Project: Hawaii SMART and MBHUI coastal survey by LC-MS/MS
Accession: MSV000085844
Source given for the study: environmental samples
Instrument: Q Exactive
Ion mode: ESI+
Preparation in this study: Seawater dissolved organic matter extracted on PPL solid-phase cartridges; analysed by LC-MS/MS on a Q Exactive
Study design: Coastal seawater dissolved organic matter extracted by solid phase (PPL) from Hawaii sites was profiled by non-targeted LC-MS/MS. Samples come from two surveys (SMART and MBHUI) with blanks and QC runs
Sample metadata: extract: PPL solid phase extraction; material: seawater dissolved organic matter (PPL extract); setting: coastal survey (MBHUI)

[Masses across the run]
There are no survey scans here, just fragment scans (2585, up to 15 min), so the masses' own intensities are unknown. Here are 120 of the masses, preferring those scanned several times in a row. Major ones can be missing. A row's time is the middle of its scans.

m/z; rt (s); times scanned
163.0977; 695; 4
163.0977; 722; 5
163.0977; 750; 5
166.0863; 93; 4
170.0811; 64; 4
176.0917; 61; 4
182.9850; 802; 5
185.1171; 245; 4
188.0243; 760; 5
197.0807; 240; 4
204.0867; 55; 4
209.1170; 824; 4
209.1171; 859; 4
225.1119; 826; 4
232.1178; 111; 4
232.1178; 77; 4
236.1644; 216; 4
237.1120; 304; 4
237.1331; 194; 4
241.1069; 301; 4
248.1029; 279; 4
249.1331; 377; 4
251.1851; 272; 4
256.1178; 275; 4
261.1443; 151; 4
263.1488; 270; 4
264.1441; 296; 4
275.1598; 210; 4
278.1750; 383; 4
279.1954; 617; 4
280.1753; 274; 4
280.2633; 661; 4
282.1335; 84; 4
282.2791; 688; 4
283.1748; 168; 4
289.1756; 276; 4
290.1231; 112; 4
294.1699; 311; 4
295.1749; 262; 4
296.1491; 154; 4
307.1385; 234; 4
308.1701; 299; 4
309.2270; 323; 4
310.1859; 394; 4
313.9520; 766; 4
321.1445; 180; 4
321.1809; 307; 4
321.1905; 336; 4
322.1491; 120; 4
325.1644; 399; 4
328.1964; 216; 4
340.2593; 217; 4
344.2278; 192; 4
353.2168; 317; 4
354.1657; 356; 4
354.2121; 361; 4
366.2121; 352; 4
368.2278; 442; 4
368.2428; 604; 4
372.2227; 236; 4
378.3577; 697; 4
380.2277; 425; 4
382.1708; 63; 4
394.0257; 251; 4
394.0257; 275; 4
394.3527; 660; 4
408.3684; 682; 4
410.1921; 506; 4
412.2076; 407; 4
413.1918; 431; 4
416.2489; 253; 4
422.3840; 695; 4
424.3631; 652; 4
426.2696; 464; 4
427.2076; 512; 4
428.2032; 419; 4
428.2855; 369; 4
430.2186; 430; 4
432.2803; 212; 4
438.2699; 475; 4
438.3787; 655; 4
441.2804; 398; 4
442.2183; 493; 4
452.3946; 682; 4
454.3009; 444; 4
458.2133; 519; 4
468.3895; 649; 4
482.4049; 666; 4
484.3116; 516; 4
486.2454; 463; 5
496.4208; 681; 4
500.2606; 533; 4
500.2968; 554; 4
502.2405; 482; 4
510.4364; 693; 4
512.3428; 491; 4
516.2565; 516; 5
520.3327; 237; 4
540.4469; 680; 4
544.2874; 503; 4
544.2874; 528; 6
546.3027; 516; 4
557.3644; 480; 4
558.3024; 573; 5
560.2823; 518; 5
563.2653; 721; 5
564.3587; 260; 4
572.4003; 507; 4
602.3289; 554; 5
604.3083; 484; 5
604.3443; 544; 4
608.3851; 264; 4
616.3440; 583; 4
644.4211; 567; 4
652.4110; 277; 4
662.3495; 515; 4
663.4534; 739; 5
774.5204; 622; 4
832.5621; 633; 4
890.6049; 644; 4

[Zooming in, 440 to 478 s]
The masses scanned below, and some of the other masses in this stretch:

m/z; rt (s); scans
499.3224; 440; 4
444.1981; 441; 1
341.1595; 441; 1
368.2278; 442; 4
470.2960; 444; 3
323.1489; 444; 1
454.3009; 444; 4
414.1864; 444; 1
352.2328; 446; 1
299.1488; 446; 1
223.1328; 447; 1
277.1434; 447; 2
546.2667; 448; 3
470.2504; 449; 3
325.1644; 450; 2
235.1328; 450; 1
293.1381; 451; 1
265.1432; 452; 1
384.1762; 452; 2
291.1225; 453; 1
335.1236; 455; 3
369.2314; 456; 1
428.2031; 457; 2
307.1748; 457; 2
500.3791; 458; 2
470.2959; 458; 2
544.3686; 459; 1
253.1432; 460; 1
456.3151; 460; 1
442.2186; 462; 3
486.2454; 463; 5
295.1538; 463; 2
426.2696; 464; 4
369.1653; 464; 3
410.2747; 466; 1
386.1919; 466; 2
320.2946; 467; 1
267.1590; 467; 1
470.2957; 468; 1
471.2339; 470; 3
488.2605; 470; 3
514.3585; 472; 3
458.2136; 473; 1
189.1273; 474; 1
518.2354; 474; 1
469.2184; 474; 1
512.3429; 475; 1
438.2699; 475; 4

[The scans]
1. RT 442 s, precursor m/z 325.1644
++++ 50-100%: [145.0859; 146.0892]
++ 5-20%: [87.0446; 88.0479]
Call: Best ion formula, uncertain: C17H25O6+. Another ion of the same compound would help confirm this. (p = 0.76)

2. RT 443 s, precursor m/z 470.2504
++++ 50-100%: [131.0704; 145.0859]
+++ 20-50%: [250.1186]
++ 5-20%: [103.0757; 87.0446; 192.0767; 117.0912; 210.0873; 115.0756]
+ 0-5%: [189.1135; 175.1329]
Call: Small ions: 145.0859 C7H13O3+, 131.0704 C6H11O3+, 117.0912 C6H13O2+, 103.0757 C5H11O2+, 87.0446 C4H7O2+. No formula scored well. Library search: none.

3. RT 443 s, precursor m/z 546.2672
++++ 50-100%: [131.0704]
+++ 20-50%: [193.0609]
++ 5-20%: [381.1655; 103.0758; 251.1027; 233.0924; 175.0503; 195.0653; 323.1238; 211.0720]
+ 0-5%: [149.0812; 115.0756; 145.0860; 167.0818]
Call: Small ions: 131.0704 C6H11O3+, 103.0758 C5H11O2+. No formula scored well. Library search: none.

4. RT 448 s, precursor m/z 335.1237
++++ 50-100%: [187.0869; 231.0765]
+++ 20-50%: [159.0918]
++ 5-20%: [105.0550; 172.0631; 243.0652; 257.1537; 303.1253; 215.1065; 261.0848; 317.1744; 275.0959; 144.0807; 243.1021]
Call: Neutral losses: C6H8O6 to 159.0918. Candidate ion formulas, none certain: C16H19N2O6+ 0.61. Top candidate: [M+H]+ of C16H18N2O6. If C16H19N2O6+: assigned ions: 231.0765 C12H11N2O3+, 187.0869 C11H11N2O+, 159.0918 C10H11N2+, 105.0550 C4H9O3+. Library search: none.

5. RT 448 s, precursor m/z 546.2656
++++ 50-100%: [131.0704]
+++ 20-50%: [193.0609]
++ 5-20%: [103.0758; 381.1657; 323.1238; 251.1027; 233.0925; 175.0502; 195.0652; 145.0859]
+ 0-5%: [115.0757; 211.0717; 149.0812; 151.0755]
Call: Small ions: 145.0859 C7H13O3+, 131.0704 C6H11O3+, 103.0758 C5H11O2+. No formula scored well. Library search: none.

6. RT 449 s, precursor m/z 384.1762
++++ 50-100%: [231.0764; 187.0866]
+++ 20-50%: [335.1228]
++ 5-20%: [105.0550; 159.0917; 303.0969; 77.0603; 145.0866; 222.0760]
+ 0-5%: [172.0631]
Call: Small ions: 145.0866 C7H13O3+, 105.0550 C4H9O3+, 77.0603 C3H9O2+. No formula scored well. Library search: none.

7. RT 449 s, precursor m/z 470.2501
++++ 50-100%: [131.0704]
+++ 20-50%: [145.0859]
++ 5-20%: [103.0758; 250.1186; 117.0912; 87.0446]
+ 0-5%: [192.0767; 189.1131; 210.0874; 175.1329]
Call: Small ions: 145.0859 C7H13O3+, 131.0704 C6H11O3+, 117.0912 C6H13O2+, 103.0758 C5H11O2+, 87.0446 C4H7O2+. No formula scored well. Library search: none.

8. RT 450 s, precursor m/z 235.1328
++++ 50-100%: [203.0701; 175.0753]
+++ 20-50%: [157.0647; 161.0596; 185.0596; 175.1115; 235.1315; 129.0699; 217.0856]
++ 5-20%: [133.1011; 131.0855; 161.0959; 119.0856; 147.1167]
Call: Neutral losses: C2H4O2 to 175.1115. Fragment formulas: 175.0753 C11H11O2+, 157.0647 C11H9O+. Ion formula C14H19O3+; adduct and structure open. (p = 0.99)

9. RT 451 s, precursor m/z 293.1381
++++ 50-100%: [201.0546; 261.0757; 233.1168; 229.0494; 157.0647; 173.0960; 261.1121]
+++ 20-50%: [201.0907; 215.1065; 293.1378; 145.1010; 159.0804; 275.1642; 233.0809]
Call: Neutral losses: CH4O to 261.1121, C2H4O2 to 233.1168. Peaks explained: 261.1121 C15H17O4+, 173.0960 C12H13O+, 157.0647 C11H9O+. Ion formula C16H21O5+; adduct and structure open. (p = 1.00)

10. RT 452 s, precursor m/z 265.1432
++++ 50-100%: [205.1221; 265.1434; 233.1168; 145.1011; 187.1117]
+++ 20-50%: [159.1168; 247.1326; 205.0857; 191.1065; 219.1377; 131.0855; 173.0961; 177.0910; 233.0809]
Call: Assigned ions: 205.1221 C13H17O2+, 145.1011 C11H13+. Ion formula C15H21O4+; adduct and structure open. (p = 1.00)

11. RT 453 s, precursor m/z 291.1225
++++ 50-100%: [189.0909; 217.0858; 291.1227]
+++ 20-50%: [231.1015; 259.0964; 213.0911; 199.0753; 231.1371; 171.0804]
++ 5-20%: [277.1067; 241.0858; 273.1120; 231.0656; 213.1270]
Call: Ion formula C16H19O5+; adduct and structure open. (p = 0.97)

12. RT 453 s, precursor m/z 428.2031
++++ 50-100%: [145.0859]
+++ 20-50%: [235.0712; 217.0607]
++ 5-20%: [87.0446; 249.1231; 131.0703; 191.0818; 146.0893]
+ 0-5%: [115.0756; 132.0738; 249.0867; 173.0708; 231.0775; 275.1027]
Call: Best ion formula, uncertain: C22H31NNaO6+. Another ion of the same compound would help confirm this. (p = 0.56)

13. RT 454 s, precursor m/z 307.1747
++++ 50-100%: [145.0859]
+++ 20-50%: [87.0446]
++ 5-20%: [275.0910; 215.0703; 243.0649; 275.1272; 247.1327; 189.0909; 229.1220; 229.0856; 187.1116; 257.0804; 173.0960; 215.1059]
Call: Fragments: 189.0909 C12H13O2+, 187.1116 C13H15O+, 173.0960 C12H13O+, 145.0859 C7H13O3+, 87.0446 C4H7O2+. Best ion formula, uncertain: C14H27O7+. (p = 0.56)

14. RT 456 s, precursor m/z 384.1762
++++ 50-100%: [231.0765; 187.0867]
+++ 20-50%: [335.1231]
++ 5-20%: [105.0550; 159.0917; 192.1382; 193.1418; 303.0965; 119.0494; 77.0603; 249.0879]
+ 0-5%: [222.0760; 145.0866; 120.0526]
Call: Small ions: 105.0550 C4H9O3+, 77.0603 C3H9O2+. No formula scored well. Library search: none.

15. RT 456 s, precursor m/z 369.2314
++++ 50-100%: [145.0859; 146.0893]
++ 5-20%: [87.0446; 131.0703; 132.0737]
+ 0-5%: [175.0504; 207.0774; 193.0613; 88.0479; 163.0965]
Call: Small ions: 145.0859 C7H13O3+, 131.0703 C6H11O3+, 87.0446 C4H7O2+. No formula scored well. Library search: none.

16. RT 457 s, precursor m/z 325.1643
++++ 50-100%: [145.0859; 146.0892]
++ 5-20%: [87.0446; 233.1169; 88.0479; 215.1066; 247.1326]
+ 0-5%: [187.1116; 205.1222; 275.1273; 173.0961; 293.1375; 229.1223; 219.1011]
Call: Best ion formula, uncertain: C17H25O6+. This spectrum alone may not be enough to confirm it. (p = 0.72)

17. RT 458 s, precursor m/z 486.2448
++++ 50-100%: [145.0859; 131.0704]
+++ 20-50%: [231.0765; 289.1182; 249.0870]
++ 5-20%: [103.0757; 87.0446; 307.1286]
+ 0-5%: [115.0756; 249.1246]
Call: Small ions: 145.0859 C7H13O3+, 131.0704 C6H11O3+, 103.0757 C5H11O2+, 87.0446 C4H7O2+. No formula scored well. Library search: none.

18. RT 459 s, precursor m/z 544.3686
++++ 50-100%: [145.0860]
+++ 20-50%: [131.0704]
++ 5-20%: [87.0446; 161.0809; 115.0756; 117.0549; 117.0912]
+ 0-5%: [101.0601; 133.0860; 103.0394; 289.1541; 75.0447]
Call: Small ions: 145.0860 C7H13O3+, 131.0704 C6H11O3+, 117.0549 C5H9O3+, 115.0756 C6H11O2+, 87.0446 C4H7O2+. Candidate ion formulas, none certain: C25H54NO11+ 0.72. Top candidate: [M+NH4]+ of C25H50O11. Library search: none.

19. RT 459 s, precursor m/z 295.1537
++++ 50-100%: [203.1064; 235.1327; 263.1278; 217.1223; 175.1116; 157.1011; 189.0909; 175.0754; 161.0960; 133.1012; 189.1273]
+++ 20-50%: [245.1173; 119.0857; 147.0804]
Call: Ion formula C16H23O5+; adduct and structure open. (p = 1.00)

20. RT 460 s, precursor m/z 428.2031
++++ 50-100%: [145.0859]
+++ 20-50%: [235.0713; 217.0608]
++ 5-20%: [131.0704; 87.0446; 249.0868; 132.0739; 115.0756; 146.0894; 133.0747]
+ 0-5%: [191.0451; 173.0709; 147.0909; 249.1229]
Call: Small ions: 145.0859 C7H13O3+, 131.0704 C6H11O3+, 115.0756 C6H11O2+, 87.0446 C4H7O2+. No formula scored well. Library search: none.

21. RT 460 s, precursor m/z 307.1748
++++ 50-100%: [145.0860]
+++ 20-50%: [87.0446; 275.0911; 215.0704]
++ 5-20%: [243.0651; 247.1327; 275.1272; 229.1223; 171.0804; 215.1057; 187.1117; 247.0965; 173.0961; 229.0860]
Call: Assigned ions: 187.1117 C13H15O+, 145.0860 C7H13O3+, 87.0446 C4H7O2+. Best ion formula, uncertain: C14H27O7+. (p = 0.56)

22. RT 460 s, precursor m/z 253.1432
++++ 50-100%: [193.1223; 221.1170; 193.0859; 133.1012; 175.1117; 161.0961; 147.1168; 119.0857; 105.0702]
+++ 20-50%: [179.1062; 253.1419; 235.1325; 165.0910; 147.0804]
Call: Peaks explained: 221.1170 C13H17O3+, 193.1223 C12H17O2+. Ion formula C14H21O4+; adduct and structure open. (p = 1.00)

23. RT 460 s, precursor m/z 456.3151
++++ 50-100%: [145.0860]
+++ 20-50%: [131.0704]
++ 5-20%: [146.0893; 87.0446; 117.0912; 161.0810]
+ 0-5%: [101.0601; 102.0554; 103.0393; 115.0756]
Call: Assigned ions: 161.0810 C7H13O4+, 145.0860 C7H13O3+, 131.0704 C6H11O3+, 117.0912 C6H13O2+, 101.0601 C5H9O2+, 87.0446 C4H7O2+. C21H46NO9+; most likely C21H42O9 as [M+NH4]+. No structure assigned. (p = 0.95)

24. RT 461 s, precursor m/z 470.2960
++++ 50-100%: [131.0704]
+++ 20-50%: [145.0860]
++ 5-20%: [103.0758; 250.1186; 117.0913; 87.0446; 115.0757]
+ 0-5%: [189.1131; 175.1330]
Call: Fragments: 145.0860 C7H13O3+, 131.0704 C6H11O3+, 117.0913 C6H13O2+, 103.0758 C5H11O2+. C21H44NO10+; most likely C21H40O10 as [M+NH4]+. No structure assigned. (p = 0.82).
Ranked candidates for C21H40O10 [M+NH4]+: C=COCCOCCOCCOCCOCCOCCOCCOCCC(=O)OCC, p=0.18; none of these, p=0.82

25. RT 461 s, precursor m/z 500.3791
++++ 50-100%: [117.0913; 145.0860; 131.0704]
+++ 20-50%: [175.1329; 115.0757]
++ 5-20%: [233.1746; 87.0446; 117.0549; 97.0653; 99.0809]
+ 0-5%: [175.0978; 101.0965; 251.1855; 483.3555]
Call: Assigned ions: 175.1329 C9H19O3+, 145.0860 C7H13O3+, 131.0704 C6H11O3+, 117.0913 C6H13O2+. [M+NH4]+ of C24H50O9; probably PPG (8), CC(O)COC(C)COC(C)COC(C)COC(C)COC(C)COC(C)COC(C)CO or a near isomer. (p = 0.78).
Ranked candidates for C24H50O9 [M+NH4]+: PPG (8), CC(O)COC(C)COC(C)COC(C)COC(C)COC(C)COC(C)COC(C)CO, p=0.22; OCCCOCCCOCCCOCCCOCCCOCCCOCCCOCCCO, p=0.10; none of these, p=0.68

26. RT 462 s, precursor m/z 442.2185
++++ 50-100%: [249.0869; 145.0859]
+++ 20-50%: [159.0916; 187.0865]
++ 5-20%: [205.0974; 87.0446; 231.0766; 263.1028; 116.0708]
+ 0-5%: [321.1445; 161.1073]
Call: Small ions: 145.0859 C7H13O3+, 116.0708 C5H10NO2+, 87.0446 C4H7O2+. No formula scored well. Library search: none.

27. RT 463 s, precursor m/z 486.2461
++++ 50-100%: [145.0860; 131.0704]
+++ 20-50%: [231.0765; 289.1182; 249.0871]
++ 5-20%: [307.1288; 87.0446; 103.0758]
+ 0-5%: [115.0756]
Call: Small ions: 145.0860 C7H13O3+, 131.0704 C6H11O3+, 103.0758 C5H11O2+, 87.0446 C4H7O2+. No formula scored well. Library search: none.

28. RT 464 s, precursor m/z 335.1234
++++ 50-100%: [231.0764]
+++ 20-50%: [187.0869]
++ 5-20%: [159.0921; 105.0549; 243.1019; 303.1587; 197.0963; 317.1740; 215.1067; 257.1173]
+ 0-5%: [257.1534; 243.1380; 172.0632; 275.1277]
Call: Neutral losses: C6H8O6 to 159.0921. Small ions: 159.0921 C10H11N2+, 105.0549 C4H9O3+. No formula scored well. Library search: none.

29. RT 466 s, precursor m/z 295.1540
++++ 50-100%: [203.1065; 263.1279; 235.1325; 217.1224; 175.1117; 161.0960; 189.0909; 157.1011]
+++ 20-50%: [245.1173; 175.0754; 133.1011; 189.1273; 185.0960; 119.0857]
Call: Assigned ions: 263.1279 C15H19O4+, 203.1065 C13H15O2+. Ion formula C16H23O5+; adduct and structure open. (p = 1.00)

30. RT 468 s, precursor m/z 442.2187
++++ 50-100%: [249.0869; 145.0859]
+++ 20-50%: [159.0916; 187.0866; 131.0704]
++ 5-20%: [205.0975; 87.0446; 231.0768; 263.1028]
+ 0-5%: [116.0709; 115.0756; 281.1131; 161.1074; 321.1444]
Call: Small ions: 145.0859 C7H13O3+, 131.0704 C6H11O3+, 87.0446 C4H7O2+. No formula scored well. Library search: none.

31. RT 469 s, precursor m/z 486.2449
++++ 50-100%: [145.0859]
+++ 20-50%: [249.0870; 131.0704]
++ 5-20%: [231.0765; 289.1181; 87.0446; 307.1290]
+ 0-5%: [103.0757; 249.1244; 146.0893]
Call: Small ions: 145.0859 C7H13O3+, 131.0704 C6H11O3+, 87.0446 C4H7O2+. No formula scored well. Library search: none.

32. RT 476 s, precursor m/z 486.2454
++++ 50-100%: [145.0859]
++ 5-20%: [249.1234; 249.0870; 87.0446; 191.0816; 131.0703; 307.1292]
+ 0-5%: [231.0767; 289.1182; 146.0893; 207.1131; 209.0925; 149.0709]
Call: Small ions: 131.0703 C6H11O3+, 87.0446 C4H7O2+. No formula scored well. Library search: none.

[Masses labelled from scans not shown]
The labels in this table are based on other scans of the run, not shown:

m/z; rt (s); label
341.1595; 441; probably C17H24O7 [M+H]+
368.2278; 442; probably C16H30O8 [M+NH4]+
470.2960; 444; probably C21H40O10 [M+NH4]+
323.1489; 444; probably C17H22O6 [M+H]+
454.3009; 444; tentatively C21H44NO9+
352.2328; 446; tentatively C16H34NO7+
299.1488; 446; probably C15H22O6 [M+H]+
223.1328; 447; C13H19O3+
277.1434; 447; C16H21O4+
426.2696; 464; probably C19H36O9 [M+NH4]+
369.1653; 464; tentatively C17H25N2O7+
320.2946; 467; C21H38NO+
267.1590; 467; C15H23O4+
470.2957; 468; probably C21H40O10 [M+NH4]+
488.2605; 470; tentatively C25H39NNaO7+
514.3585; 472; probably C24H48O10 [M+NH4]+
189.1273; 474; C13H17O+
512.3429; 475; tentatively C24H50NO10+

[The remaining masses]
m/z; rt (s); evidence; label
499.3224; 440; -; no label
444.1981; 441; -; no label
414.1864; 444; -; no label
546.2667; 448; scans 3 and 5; no label
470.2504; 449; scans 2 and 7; no label
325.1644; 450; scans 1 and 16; tentatively C17H25O6+
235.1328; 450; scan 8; C14H19O3+
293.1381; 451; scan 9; C16H21O5+
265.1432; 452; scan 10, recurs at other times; C15H21O4+ (perhaps background, or a peak's tail)
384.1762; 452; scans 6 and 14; no label
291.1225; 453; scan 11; C16H19O5+
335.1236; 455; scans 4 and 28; no label
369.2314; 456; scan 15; no label
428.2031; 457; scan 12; tentatively C22H31NNaO6+
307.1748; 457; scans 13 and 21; tentatively C14H27O7+
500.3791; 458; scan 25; likely PPG (8) or an isomer, C24H50O9 [M+NH4]+, usually a lab contaminant
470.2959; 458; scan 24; probably C21H40O10 [M+NH4]+
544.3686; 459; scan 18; no label
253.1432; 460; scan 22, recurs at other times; C14H21O4+ (perhaps background, or a peak's tail)
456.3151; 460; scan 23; probably C21H42O9 [M+NH4]+
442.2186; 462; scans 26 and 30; no label
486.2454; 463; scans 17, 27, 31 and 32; no label
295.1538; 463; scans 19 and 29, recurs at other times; C16H23O5+ (perhaps background, or a peak's tail)
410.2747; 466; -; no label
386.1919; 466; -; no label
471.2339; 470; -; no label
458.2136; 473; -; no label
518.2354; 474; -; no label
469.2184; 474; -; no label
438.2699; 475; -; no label